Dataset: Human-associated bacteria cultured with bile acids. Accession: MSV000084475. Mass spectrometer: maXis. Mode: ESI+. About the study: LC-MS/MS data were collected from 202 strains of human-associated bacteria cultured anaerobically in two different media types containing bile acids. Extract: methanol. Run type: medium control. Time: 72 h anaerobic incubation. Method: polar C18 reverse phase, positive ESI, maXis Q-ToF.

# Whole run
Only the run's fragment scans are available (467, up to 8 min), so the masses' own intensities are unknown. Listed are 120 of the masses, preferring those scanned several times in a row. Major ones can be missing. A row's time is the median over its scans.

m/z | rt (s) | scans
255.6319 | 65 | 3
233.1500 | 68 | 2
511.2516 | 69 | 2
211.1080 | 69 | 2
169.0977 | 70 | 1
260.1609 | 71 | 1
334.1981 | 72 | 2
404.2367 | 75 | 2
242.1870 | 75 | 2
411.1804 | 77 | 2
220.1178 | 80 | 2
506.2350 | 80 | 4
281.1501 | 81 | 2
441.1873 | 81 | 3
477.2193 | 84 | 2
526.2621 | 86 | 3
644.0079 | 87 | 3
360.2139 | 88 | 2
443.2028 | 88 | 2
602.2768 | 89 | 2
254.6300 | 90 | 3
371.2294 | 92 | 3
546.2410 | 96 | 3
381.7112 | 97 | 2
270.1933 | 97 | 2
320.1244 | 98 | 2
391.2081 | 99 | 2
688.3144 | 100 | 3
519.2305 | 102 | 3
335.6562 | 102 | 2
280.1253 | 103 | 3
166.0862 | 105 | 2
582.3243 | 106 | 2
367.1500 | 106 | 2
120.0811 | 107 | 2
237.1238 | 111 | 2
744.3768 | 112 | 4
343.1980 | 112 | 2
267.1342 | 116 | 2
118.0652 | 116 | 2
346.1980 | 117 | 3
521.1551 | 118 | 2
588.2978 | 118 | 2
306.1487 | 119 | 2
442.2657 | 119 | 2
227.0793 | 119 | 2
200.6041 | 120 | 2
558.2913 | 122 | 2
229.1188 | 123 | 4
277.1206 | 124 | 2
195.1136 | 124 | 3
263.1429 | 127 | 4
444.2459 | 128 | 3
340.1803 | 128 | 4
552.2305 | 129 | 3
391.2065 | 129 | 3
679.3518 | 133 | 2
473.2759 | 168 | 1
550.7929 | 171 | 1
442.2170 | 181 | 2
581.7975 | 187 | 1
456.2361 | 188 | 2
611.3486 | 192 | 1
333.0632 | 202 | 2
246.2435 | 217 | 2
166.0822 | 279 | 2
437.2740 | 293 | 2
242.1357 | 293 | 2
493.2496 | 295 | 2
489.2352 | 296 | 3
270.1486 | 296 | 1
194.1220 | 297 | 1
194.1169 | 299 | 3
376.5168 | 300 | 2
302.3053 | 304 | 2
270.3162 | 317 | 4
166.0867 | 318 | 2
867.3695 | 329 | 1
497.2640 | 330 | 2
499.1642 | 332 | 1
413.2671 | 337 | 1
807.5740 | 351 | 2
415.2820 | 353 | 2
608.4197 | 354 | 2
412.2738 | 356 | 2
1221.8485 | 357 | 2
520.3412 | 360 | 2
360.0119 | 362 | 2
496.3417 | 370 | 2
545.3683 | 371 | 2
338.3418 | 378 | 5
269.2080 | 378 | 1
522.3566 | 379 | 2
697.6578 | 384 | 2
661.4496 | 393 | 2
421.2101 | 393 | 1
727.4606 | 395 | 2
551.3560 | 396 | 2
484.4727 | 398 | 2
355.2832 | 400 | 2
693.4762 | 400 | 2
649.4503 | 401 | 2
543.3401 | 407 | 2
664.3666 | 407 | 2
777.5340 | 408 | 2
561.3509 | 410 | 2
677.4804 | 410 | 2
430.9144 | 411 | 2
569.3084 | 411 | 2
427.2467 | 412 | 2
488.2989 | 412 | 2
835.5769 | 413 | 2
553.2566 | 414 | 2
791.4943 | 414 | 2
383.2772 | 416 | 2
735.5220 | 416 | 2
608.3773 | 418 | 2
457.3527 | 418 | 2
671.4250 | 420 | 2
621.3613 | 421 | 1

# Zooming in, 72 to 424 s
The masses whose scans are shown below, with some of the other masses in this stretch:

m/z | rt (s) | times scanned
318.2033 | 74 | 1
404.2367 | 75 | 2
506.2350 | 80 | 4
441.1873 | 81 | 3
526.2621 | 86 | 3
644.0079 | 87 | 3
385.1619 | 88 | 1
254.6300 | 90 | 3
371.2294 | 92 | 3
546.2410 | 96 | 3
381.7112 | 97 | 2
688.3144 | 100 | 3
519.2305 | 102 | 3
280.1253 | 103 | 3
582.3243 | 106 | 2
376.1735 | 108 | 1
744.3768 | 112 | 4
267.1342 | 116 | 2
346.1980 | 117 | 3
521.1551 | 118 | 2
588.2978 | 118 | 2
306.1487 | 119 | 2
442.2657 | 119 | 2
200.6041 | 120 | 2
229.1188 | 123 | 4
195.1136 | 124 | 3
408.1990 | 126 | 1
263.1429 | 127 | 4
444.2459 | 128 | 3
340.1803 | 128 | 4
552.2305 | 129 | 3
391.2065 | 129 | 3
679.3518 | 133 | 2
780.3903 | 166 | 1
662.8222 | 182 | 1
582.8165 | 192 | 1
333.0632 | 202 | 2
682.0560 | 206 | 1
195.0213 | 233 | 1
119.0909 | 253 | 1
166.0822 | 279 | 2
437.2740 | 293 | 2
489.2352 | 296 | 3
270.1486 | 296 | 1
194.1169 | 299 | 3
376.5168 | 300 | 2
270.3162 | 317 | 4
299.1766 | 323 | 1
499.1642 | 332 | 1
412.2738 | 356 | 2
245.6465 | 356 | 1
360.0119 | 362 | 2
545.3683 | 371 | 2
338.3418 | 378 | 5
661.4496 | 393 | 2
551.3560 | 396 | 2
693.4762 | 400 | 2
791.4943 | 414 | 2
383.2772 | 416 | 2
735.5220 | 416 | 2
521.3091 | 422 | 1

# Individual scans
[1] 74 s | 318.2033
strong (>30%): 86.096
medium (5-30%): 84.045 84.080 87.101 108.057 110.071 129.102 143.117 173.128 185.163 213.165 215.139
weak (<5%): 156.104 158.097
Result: C14H28N3O5+; most likely C14H27N3O5 as [M+H]+. No structure assigned. Confidence 0.84.
Assigned peaks:
- m/z 215.139 C10H19N2O3+
- m/z 173.128 C8H17N2O2+
- m/z 158.097 C11H12N+
- m/z 129.102 C6H13N2O+
- m/z 110.071 C5H8N3+
- m/z 108.057 C5H6N3+
- m/z 86.096 C5H12N+
- m/z 84.080 C5H10N+
- m/z 84.045 C4H6NO+
Possible structures for C14H27N3O5 [M+H]+ (probability):
- Val-Leu-Ser, CC(C)CC(NC(=O)C(N)C(C)C)C(=O)NC(CO)C(=O)O: 7%
- Leu-Ser-Val, CC(C)CC(N)C(=O)NC(CO)C(=O)NC(C(=O)O)C(C)C: 4%
- Ser-Leu-Val, CC(C)CC(NC(=O)C(N)CO)C(=O)NC(C(=O)O)C(C)C: 4%
- Val-Ile-Ser, CCC(C)C(NC(=O)C(N)C(C)C)C(=O)NC(CO)C(=O)O: 3%
- other: 82%

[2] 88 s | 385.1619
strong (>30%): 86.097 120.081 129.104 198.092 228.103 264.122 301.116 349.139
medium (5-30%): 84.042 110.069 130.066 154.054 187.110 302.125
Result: Best ion formula, uncertain: C17H25N2O8+. This scan alone may not settle the call. Confidence 0.72.
Assigned peaks:
- m/z 349.139 C17H21N2O6+ loss of 2 H2O
- m/z 301.116 C13H19NO7+•
- m/z 264.122 C14H18NO4+
- m/z 228.103 C14H14NO2+
- m/z 198.092 C13H12NO+
- m/z 130.066 C9H8N+
- m/z 120.081 C8H10N+
- m/z 86.097 C5H12N+

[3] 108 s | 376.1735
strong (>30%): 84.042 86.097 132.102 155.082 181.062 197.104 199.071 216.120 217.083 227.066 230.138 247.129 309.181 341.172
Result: C15H26N3O8+; most likely C15H25N3O8 as [M+H]+. No structure assigned. This scan alone may not settle the call. Confidence 0.70.
Assigned peaks:
- m/z 247.129 C10H19N2O5+
- m/z 230.138 C11H20NO4+
- m/z 227.066 C9H11N2O5+
- m/z 217.083 C8H13N2O5+
- m/z 199.071 C8H11N2O4+
- m/z 197.104 C10H15NO3+•
- m/z 181.062 C8H9N2O3+
- m/z 155.082 C7H11N2O2+
- m/z 132.102 C6H14NO2+
- m/z 86.097 C5H12N+
Possible structures for C15H25N3O8 [M+H]+ (probability):
- Glu-Asp-Leu, CC(C)CC(NC(=O)C(CC(=O)O)NC(=O)C(N)CCC(=O)O)C(=O)O: 18%
- Glu-Asp-Ile, CCC(C)C(NC(=O)C(CC(=O)O)NC(=O)C(N)CCC(=O)O)C(=O)O: 8%
- Asp-Glu-Leu, CC(C)CC(NC(=O)C(CCC(=O)O)NC(=O)C(N)CC(=O)O)C(=O)O: 7%
- Asp-Glu-Ile, CCC(C)C(NC(=O)C(CCC(=O)O)NC(=O)C(N)CC(=O)O)C(=O)O: 5%
- Asp-Ile-Glu, CCC(C)C(NC(=O)C(N)CC(=O)O)C(=O)NC(CCC(=O)O)C(=O)O: 4%
- other: 58%

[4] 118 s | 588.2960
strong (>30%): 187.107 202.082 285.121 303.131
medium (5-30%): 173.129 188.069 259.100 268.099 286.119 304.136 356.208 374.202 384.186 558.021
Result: C24H42N7O10+; most likely C24H41N7O10 as [M+H]+. No structure assigned. Confidence 0.89. Likely class: Carboxylic acids and derivatives.
Assigned peaks:
- m/z 356.208 C18H30NO6+
- m/z 303.131 C11H19N4O6+
- m/z 286.119 C15H16N3O3+
- m/z 202.082 C7H12N3O4+
- m/z 188.069 C9H8N4O+•
- m/z 187.107 C8H15N2O3+
- m/z 173.129 C8H17N2O2+

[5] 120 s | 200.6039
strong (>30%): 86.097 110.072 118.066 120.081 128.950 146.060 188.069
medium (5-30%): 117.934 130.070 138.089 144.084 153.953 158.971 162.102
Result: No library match. No confident formula.

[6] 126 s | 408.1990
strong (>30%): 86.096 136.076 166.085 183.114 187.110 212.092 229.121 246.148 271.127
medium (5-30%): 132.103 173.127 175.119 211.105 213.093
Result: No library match. No confident formula. Losses from the precursor: C6H10O5 to 246.148. By mass alone: 86.096 C5H12N+. Possible markers: 86.096 (leucine or isoleucine immonium).

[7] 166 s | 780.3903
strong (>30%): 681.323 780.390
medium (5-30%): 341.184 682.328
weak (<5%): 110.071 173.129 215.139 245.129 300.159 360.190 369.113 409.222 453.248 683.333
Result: C37H55N7NaO10+; most likely C37H55N7O10 as [M+Na]+. No structure assigned. This ion alone may not settle the call. Confidence 0.79.
Assigned peaks:
- m/z 780.390 precursor
- m/z 300.159 C18H22NO3+
- m/z 215.139 C10H19N2O3+
- m/z 173.129 C8H17N2O2+
- m/z 110.071 C5H8N3+

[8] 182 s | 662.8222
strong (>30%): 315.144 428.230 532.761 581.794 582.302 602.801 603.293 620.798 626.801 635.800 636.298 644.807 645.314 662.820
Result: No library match. No confident formula. Losses from the precursor: 2 H2O to 626.801, C2H4O2 to 602.801.

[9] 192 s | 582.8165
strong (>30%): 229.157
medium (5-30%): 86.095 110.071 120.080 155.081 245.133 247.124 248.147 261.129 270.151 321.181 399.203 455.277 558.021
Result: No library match. No confident formula. By mass alone: 120.080 C8H10N+, 110.071 C5H8N3+. Possible markers: 120.080 (phenylalanine immonium), 110.071 (histidine immonium).

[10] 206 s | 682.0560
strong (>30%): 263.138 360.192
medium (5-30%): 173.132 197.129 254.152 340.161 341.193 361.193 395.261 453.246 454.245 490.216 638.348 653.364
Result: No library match. No confident formula. By mass alone: 173.132 C13H17+.

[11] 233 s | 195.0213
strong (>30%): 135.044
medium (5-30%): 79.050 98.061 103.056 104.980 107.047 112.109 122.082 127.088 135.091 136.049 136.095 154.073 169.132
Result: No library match. No confident formula.

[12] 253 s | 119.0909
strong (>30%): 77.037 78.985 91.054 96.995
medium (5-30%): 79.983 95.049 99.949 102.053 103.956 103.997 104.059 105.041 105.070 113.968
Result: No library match. No confident formula.

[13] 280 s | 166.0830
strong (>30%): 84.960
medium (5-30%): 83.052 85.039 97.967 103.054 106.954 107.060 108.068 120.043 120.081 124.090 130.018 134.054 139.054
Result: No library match. No confident formula.

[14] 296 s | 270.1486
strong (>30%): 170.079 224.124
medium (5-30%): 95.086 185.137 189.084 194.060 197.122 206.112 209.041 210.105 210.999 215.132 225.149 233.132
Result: Best ion formula, uncertain: C17H20NO2+. This scan alone may not settle the call. Some main peaks are unassigned, so the spectrum may be mixed.

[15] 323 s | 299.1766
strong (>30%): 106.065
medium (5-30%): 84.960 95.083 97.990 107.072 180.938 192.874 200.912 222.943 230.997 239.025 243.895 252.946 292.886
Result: Best ion formula, uncertain: C18H23N2O2+. This scan alone may not settle the call. Confidence 0.72.
Assigned peaks:
- m/z 107.072 C7H9N+•
- m/z 106.065 C7H8N+

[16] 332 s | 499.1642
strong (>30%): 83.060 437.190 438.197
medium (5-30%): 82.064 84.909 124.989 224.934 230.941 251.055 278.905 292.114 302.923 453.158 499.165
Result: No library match. No confident formula. Losses from the precursor: CH2O2 to 453.158. By mass alone: 83.060 C4H7N2+.

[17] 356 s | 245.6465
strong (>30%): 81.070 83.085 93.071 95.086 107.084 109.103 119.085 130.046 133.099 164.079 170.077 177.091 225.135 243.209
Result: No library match. No confident formula.

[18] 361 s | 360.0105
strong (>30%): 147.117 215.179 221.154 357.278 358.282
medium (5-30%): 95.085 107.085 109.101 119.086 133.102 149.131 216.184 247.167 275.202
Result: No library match. No confident formula. By mass alone: 147.117 C11H15+, 133.102 C10H13+, 119.086 C9H11+, 109.101 C8H13+, 107.085 C8H11+, 95.085 C7H11+.

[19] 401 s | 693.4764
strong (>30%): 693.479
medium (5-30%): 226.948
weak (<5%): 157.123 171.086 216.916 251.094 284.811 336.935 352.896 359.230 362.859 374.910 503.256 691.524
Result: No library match. No confident formula. By mass alone: 157.123 C9H17O2+.

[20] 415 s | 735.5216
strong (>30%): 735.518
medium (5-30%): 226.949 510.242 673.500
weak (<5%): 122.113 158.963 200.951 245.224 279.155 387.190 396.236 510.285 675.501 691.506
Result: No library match. No confident formula. Losses from the precursor: C2H4O2 to 675.501.

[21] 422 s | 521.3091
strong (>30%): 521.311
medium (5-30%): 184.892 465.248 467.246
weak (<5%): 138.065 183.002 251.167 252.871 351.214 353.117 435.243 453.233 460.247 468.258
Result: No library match. No confident formula. Losses from the precursor: C4H8 to 465.248. By mass alone: 138.065 C6H8N3O+.

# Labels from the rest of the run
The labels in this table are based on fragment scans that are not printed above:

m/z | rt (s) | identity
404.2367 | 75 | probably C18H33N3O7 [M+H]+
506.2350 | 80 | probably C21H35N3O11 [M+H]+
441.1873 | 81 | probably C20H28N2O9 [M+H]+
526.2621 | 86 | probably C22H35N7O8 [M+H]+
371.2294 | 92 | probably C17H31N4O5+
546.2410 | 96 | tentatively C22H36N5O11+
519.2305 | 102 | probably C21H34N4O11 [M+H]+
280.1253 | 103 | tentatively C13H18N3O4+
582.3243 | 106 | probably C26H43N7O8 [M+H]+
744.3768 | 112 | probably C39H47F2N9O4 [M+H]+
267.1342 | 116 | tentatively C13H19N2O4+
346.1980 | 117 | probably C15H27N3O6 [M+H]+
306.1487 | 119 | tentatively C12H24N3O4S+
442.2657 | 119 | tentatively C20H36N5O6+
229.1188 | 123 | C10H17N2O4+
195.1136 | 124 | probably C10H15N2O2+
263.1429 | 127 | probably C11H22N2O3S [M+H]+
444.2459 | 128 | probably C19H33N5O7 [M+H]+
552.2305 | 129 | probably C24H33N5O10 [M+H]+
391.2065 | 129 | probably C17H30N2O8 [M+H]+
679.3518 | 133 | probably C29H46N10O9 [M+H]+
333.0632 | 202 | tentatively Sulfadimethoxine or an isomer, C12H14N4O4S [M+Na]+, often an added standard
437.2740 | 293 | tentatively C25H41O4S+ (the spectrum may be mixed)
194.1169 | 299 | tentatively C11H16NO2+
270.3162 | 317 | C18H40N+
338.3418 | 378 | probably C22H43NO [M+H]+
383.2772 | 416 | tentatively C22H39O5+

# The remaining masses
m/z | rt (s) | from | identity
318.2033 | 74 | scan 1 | probably C14H27N3O5 [M+H]+
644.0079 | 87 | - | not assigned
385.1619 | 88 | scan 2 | tentatively C17H25N2O8+
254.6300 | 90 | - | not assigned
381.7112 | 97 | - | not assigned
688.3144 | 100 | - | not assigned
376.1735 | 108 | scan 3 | probably C15H25N3O8 [M+H]+
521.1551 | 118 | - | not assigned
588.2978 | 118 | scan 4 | probably C24H41N7O10 [M+H]+
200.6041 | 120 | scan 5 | not assigned
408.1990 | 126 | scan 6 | not assigned
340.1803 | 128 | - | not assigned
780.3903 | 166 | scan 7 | probably C37H55N7O10 [M+Na]+
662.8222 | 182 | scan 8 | not assigned
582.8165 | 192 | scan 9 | not assigned
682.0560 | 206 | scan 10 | not assigned
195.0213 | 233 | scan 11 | not assigned
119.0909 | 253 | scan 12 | not assigned
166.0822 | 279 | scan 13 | not assigned
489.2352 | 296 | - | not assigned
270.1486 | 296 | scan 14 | tentatively C17H20NO2+ (the spectrum may be mixed)
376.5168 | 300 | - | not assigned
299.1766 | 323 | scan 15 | tentatively C18H23N2O2+
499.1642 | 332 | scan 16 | not assigned
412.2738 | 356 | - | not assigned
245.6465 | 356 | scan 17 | not assigned
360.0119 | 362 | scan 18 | not assigned
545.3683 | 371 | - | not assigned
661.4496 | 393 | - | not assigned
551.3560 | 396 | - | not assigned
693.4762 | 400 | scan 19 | not assigned
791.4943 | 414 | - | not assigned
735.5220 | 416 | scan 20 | not assigned
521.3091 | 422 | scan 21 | not assigned